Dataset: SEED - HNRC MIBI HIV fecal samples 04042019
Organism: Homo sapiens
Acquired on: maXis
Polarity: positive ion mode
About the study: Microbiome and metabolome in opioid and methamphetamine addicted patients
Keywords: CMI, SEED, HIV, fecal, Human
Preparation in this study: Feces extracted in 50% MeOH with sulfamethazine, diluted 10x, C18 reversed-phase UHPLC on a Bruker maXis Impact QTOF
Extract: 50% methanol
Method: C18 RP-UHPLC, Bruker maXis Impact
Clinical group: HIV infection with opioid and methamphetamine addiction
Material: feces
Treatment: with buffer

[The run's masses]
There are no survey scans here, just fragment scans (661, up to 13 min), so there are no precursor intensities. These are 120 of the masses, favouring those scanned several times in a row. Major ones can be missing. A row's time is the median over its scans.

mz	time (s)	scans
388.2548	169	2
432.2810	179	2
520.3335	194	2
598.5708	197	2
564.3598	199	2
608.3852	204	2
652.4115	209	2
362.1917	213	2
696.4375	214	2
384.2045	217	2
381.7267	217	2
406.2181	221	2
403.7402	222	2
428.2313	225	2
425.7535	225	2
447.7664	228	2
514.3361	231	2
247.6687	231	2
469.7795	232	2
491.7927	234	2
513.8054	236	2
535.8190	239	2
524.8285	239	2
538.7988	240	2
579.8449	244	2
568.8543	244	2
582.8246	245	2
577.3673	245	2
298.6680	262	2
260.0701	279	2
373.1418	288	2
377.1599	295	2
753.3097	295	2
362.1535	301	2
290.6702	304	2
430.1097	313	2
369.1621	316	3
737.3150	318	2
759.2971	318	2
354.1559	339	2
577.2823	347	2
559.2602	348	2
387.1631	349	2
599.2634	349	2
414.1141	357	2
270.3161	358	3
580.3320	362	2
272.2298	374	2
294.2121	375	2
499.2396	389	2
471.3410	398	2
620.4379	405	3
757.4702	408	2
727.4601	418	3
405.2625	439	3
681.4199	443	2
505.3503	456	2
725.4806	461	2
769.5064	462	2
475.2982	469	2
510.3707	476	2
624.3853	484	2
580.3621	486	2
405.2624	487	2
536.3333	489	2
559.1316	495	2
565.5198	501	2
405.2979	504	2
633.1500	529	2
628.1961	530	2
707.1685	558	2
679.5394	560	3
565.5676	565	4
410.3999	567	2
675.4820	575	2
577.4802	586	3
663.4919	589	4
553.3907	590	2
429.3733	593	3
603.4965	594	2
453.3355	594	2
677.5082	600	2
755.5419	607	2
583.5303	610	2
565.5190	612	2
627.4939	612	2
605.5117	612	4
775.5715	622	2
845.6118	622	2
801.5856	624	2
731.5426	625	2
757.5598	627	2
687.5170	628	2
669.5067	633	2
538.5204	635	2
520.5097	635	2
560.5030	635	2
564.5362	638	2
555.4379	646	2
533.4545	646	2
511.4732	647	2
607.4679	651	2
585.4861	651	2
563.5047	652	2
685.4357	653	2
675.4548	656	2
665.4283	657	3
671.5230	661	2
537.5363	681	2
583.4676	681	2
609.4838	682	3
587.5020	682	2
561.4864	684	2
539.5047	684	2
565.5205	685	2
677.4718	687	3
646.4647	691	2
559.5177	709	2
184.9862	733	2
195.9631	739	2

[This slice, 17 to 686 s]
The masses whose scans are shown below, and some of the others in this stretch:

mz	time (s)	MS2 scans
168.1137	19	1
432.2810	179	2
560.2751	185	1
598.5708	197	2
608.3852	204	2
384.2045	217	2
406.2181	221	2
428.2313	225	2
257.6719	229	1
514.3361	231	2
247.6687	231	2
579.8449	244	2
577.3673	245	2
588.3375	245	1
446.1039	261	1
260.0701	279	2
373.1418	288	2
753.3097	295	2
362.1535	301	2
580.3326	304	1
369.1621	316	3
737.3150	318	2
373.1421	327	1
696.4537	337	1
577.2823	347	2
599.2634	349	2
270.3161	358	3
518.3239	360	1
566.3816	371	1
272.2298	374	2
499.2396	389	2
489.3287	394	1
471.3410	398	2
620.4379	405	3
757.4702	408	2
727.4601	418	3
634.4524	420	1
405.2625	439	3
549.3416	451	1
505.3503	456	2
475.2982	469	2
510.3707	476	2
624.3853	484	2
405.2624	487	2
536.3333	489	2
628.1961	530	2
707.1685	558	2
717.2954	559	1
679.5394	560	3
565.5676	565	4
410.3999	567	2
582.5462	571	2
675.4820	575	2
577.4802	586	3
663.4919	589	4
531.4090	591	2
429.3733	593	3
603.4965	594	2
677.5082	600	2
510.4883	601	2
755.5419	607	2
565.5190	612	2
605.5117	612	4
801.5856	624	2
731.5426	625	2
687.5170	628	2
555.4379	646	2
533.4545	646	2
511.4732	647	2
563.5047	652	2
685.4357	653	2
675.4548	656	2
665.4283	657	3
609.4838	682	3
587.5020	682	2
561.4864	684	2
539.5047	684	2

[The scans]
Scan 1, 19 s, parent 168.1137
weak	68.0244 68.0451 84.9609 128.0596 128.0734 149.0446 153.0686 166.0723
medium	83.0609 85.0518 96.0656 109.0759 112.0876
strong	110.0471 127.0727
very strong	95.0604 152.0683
C8H14N3O+; most likely C8H13N3O as [M+H]+. No structure assigned.
Peaks:
112.0876 C5H10N3+ loss of C3H4O
110.0471 C5H6N2O+•
109.0759 C6H9N2+ loss of C2H5NO
95.0604 C5H7N2+ loss of C3H7NO
83.0609 C4H7N2+ loss of C4H7NO

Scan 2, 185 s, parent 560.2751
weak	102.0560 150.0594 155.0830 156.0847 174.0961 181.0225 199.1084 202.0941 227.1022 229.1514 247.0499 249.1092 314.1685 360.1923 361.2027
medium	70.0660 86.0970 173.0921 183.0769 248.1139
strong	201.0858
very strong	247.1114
Composition C24H42N5O8S+; not identified further.
Peaks:
249.1092 C9H17N2O6+
201.0858 C6H11N5O3+•
183.0769 C8H11N2O3+
173.0921 C7H13N2O3+
86.0970 C5H12N+
70.0660 C4H8N+

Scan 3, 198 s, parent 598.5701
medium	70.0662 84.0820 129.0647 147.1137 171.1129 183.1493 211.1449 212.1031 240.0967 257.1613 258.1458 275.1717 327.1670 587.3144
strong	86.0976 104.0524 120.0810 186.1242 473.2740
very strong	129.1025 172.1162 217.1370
By mass alone: 120.0810 C8H10N+, 70.0662 C4H8N+. Possible markers: 120.0810 (phenylalanine immonium).

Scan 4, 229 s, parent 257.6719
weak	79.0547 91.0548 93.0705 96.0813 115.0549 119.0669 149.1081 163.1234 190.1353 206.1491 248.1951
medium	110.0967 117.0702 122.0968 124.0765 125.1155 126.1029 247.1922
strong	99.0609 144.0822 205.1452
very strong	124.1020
No confident match or formula.

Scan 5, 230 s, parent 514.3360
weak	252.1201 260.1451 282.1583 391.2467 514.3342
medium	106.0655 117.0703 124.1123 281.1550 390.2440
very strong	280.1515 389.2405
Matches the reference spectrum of Maraviroc. Formula C29H41F2N5O, ion [M+H]+, structure Cc1nnc(C(C)C)n1C1CC2CCC(C1)N2CCC(NC(=O)C1CCC(F)(F)CC1)c1ccccc1.
Peaks:
514.3342 C29H42F2N5O+ precursor
124.1123 C8H14N+
117.0703 C9H9+
106.0655 C7H8N+

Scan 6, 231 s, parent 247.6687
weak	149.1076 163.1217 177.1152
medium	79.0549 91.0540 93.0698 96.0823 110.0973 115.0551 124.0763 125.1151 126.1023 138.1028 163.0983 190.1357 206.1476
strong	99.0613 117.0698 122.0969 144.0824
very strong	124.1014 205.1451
Unassigned.

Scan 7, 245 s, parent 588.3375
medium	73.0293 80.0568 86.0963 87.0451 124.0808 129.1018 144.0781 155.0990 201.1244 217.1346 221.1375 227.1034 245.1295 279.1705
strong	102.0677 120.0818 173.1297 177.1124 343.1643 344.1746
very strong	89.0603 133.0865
By mass alone: 133.0865 C6H13O3+, 120.0818 C8H10N+, 89.0603 C4H9O2+, 87.0451 C4H7O2+, 86.0963 C5H12N+, 73.0293 C3H5O2+. Possible markers: 133.0865 (polyethylene glycol unit), 120.0818 (phenylalanine immonium), 89.0603 (polyethylene glycol unit).

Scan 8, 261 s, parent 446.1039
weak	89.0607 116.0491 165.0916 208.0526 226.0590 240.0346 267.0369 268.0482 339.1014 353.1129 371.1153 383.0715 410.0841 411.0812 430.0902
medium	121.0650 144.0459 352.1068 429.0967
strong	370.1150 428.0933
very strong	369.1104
Neutral losses: H2O to 428.0933. Candidate ion formulas, none certain: C20H20N3O7S+, score 0.10.

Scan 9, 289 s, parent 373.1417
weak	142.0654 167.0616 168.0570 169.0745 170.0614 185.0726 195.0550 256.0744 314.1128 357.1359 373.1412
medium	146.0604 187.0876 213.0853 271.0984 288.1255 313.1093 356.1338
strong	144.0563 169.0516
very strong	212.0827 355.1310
C20H17N6O2+; most likely C20H16N6O2 as [M+H]+. No structure assigned.
Chance of each structure for C20H16N6O2 [M+H]+:
Cc1cc(C#N)cc(CO)c1Oc1cc(N)nc(Nc2ccc(C#N)cc2)n1 (in silico), p=23%
something else, p=77%
Peaks:
373.1412 C20H17N6O2+ precursor
355.1310 C20H15N6O+ loss of H2O
313.1093 C19H13N4O+ loss of CH4N2O
288.1255 C17H14N5+ loss of C3H3NO2
271.0984 C17H11N4+ loss of C3H6N2O2
212.0827 C12H10N3O+ loss of C8H7N3O
187.0876 C11H11N2O+ loss of C9H6N4O
170.0614 C11H8NO+
169.0516 C9H5N4+
168.0570 C10H6N3+
146.0604 C9H8NO+
144.0563 C8H6N3+

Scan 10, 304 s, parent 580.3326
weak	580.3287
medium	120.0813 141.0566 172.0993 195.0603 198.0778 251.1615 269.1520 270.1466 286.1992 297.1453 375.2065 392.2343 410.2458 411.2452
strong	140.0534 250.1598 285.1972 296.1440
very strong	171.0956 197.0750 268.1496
C32H46N5O3S+; most likely C32H45N5O3S as [M+H]+. No structure assigned. Likely class: Carboxylic acids and derivatives.
Chance of each structure for C32H45N5O3S [M+H]+:
CC(C)c1nc(CN(C)C(=O)NC(C(=O)NC(Cc2ccccc2)CC(O)C(N)Cc2ccccc2)C(C)C)cs1, p=60%
something else, p=40%
Peaks:
580.3287 C32H46N5O3S+ precursor
410.2458 C24H32N3O3+ loss of C8H14N2S
392.2343 C24H30N3O2+ loss of C8H16N2OS
285.1972 C18H25N2O+
268.1496 C13H22N3OS+
197.0750 C9H13N2OS+
171.0956 C8H15N2S+
140.0534 C7H10NS+
120.0813 C8H10N+

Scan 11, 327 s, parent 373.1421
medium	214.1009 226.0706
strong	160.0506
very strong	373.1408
Composition C20H17N6O2+; not identified further. This scan alone may not settle the call.

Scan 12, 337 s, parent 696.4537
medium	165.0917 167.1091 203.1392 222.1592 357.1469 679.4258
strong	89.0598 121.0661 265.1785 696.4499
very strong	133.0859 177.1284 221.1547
C34H66NO13+; most likely C34H62O13 as [M+NH4]+. No structure assigned.
Chance of each structure for C34H62O13 [M+NH4]+:
CC(C)(C)c1ccc(OCCOCCOCCOCCOCCOCCOCCOCCOCCOCCOCCOCCO)cc1 (in silico), p=20%
Cc1ccc(C(C)C)c(OCCOCCOCCOCCOCCOCCOCCOCCOCCOCCOCCOCCO)c1, p=6%
something else, p=74%
Peaks:
696.4499 C34H66NO13+ precursor
679.4258 C34H63O13+ loss of NH3
221.1547 C14H21O2+
177.1284 C12H17O+
165.0917 C10H13O2+
133.0859 C6H13O3+
121.0661 C8H9O+
89.0598 C4H9O2+

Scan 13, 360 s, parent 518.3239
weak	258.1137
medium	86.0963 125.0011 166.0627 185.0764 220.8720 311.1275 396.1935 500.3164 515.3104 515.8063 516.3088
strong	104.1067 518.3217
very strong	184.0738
[M+H]+ of LPC 18:3, C26H48NO7P (rule-based lipid annotation).
Peaks:
518.3217 C26H49NO7P+ precursor
500.3164 C26H47NO6P+ loss of H2O
311.1275 C12H24O7P+
258.1137 C15H16NO3+
184.0738 C5H15NO4P+
166.0627 C5H13NO3P+
125.0011 C2H6O4P+
104.1067 C5H14NO+
86.0963 C5H12N+

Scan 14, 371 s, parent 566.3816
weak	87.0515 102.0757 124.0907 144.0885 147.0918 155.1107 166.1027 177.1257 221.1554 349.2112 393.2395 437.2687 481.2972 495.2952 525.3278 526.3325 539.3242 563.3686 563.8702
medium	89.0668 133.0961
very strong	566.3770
By mass alone: 147.0918 C9H11N2+.

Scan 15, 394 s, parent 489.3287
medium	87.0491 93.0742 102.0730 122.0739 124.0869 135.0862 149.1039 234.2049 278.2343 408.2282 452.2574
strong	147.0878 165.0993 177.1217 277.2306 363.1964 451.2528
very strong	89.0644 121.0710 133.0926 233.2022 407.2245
By mass alone: 124.0869 C6H10N3+.

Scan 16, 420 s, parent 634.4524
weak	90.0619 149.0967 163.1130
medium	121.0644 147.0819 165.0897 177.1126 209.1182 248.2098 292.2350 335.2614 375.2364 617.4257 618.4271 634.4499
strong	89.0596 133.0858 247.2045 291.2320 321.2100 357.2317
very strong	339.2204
Composition C33H64NO10+; not identified further.
Peaks:
634.4499 C33H64NO10+ precursor
617.4257 C33H61O10+ loss of NH3
339.2204 C22H29NO2+•
321.2100 C22H27NO+•
291.2320 C19H31O2+
209.1182 C12H17O3+
177.1126 C8H17O4+
163.1130 C11H15O+
149.0967 C10H13O+
133.0858 C6H13O3+
121.0644 C8H9O+
89.0596 C4H9O2+

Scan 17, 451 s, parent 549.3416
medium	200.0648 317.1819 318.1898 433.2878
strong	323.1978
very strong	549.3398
Best ion formula, uncertain: C29H50NaO8+. This ion alone may not settle the call.

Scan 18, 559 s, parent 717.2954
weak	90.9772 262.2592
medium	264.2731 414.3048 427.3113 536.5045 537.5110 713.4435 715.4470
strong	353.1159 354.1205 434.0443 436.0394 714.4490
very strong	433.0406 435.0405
Candidate ion formulas, none certain: C27H50N4O16P+, score 0.11.

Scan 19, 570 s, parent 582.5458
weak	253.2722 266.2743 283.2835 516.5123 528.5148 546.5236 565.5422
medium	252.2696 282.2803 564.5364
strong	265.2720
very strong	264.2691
[M+H]+ of Cer 36:1;O3, C36H71NO4.
Peaks:
564.5364 C36H70NO3+ loss of H2O
528.5148 C36H66NO+ loss of 3 H2O
282.2803 C18H36NO+
264.2691 C18H34N+
252.2696 C17H34N+

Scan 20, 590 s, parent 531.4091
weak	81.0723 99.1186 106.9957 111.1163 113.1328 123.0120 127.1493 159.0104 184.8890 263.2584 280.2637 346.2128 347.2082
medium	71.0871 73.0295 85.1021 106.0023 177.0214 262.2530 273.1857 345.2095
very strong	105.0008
C30H59O5S+; most likely C30H58O5S as [M+H]+. No structure assigned. Likely class: Carboxylic acids and derivatives.
Chance of each structure for C30H58O5S [M+H]+:
Didodecyl 3,3'-sulphinylbispropionate, CCCCCCCCCCCCOC(=O)CC[S+]([O-])CCC(=O)OCCCCCCCCCCCC, p=44%
CCCCCCCCCCCCOC(=O)CCSCCC(=O)OCCCCCCC(O)CCCCC, p=4%
CCCCCCCCCCCCOC(=O)CCSCC(O)C(=O)OCCCCCCCCCCCC, p=3%
CCCCCCCCCCCCOC(=O)CCSCCC(=O)OCCCCCCCCCCCCO (in silico), p=3%
something else, p=46%
Peaks:
345.2095 C18H33O4S+ loss of C12H26O
273.1857 C18H25O2+
177.0214 C6H9O4S+
105.0008 C3H5O2S+
85.1021 C6H13+
73.0295 C3H5O2+

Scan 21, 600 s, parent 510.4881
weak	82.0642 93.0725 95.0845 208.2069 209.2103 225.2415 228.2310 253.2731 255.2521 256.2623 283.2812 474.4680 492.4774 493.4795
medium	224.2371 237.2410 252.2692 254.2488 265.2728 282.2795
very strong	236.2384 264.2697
Cer 32:1;O2, C32H63NO3, [M+H]+; ceramide by its class-specific fragments.
Peaks:
282.2795 C18H36NO+
264.2697 C18H34N+
254.2488 C16H32NO+
252.2692 C17H34N+
236.2384 C16H30N+
224.2371 C15H30N+
208.2069 C14H26N+

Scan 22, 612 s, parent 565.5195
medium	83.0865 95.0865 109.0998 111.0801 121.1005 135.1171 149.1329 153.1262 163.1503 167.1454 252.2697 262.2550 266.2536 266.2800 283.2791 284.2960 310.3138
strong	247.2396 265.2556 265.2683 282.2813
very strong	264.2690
Best ion formula, uncertain: C36H69O4+. This ion alone may not settle the call. Some main peaks are unassigned, so the spectrum may be mixed.

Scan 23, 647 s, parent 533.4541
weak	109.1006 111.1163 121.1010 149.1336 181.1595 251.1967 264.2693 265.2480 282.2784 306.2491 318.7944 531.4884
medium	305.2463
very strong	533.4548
C32H62NaO4+; most likely C32H62O4 as [M+Na]+. No structure assigned. This ion alone may not settle the call.
Peaks:
533.4548 C32H62NaO4+ precursor
305.2463 C18H34NaO2+
181.1595 C12H21O+
149.1336 C11H17+
121.1010 C9H13+
111.1163 C8H15+
109.1006 C8H13+

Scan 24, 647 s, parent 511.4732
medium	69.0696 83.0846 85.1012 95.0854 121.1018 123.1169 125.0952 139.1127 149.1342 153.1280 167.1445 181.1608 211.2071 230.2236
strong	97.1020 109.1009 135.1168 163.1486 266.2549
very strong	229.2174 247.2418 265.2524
Appears at about the same time as scan 23, and the two masses fit one molecule, C32H62O4, as [M+Na]+ there and [M+H]+ here. The ion is then C32H63O4+.
Peaks:
265.2524 C18H33O+
247.2418 C18H31+
229.2174 C14H29O2+
211.2071 C14H27O+
167.1445 C11H19O+
163.1486 C12H19+
153.1280 C10H17O+
139.1127 C9H15O+
135.1168 C10H15+
123.1169 C9H15+
121.1018 C9H13+
109.1009 C8H13+
97.1020 C7H13+
95.0854 C7H11+
85.1012 C6H13+
69.0696 C5H9+

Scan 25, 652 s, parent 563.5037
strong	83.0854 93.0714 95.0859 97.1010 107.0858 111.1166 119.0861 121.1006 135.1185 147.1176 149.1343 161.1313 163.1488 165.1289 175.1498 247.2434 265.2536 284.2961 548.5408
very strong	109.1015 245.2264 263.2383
Composition C36H67O4+; not identified further. Likely class: Fatty Acyls.
Peaks:
265.2536 C18H33O+
263.2383 C18H31O+
247.2434 C18H31+
245.2264 C18H29+
163.1488 C12H19+
147.1176 C11H15+
121.1006 C9H13+
119.0861 C9H11+
111.1166 C8H15+
109.1015 C8H13+
107.0858 C8H11+
97.1010 C7H13+
95.0859 C7H11+
83.0854 C6H11+

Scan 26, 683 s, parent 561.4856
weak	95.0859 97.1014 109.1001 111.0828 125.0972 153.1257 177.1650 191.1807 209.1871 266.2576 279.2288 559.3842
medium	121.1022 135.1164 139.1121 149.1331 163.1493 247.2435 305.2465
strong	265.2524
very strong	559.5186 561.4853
Composition C34H66NaO4+; not identified further. This ion alone may not settle the call.

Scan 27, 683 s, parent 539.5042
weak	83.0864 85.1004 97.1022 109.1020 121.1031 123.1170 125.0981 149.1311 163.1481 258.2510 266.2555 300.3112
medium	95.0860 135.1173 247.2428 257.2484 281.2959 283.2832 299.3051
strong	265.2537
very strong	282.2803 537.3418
Composition C34H67O4+; not identified further. Some main peaks are unassigned, so the spectrum may be mixed.

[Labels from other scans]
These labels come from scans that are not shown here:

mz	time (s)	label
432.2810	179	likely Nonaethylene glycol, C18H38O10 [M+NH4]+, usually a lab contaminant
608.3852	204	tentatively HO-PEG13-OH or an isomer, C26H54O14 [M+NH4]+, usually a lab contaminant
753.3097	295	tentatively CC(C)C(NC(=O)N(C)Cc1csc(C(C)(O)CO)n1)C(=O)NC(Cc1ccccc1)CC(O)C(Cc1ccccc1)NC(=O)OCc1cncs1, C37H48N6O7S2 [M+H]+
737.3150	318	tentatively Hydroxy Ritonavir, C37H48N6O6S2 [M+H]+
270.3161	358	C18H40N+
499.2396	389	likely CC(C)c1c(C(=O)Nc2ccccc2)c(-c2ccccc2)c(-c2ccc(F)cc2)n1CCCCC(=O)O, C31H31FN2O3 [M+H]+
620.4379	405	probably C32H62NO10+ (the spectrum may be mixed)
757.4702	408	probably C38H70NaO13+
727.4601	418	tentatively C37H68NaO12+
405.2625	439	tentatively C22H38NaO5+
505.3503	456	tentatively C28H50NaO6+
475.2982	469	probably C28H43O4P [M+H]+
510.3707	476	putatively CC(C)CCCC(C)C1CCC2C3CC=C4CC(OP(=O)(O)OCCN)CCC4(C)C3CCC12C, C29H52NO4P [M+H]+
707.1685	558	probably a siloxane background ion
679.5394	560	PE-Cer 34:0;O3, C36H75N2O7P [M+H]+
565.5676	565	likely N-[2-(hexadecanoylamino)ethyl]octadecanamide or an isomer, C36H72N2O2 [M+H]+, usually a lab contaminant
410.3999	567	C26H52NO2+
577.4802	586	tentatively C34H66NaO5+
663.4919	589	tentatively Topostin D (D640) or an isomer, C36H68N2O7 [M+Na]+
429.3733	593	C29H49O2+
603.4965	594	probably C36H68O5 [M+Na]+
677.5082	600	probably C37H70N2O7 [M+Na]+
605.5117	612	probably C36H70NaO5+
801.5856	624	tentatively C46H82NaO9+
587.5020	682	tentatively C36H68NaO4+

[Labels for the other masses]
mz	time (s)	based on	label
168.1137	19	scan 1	probably C8H13N3O [M+H]+
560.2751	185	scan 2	C24H42N5O8S+
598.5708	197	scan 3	not assigned
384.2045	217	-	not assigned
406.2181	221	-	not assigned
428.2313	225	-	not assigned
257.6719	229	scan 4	not assigned
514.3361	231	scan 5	putatively Maraviroc, C29H41F2N5O [M+H]+
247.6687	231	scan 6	not assigned
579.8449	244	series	likely a PEG-type polymer or detergent, in a series 44.026 Da apart in neutral mass
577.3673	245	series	likely a PEG-type polymer or detergent, in a series 44.026 Da apart in neutral mass
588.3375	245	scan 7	not assigned
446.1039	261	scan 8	not assigned
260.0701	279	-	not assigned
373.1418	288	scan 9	probably C20H16N6O2 [M+H]+
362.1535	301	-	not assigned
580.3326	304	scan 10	probably C32H45N5O3S [M+H]+
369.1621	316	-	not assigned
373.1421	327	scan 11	probably C20H17N6O2+
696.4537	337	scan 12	probably C34H62O13 [M+NH4]+
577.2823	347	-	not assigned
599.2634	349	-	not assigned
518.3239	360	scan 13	LPC 18:3, C26H48NO7P [M+H]+
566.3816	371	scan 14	not assigned
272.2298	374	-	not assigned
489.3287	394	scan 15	not assigned
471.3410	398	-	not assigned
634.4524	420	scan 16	C33H64NO10+
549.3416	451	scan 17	tentatively C29H50NaO8+
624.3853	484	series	likely a PEG-type polymer or detergent, in a series 44.026 Da apart in neutral mass
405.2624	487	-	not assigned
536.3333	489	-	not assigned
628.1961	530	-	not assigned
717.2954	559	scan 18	not assigned
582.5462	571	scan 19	Cer 36:1;O3, C36H71NO4 [M+H]+
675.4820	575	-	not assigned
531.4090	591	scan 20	probably C30H58O5S [M+H]+
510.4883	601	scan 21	Cer 32:1;O2, C32H63NO3 [M+H]+
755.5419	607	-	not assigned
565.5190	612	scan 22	tentatively C36H69O4+ (the spectrum may be mixed)
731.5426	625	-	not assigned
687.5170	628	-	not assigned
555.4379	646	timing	probably [M+2Na-H]+ of the molecule that gives 533.4545 (C32H62O4)
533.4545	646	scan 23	probably C32H62O4 [M+Na]+
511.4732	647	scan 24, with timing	probably [M+H]+ of the molecule that gives 533.4545 (C32H62O4)
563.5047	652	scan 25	C36H67O4+
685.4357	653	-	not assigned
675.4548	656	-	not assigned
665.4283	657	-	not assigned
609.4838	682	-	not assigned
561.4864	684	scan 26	probably C34H66NaO4+
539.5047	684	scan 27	probably C34H67O4+ (the spectrum may be mixed)

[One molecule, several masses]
- At 646 s, 3 masses probably come from one molecule, C32H62O4: 533.4545 [M+Na]+, 511.4732 [M+H]+ and 555.4379 [M+2Na-H]+.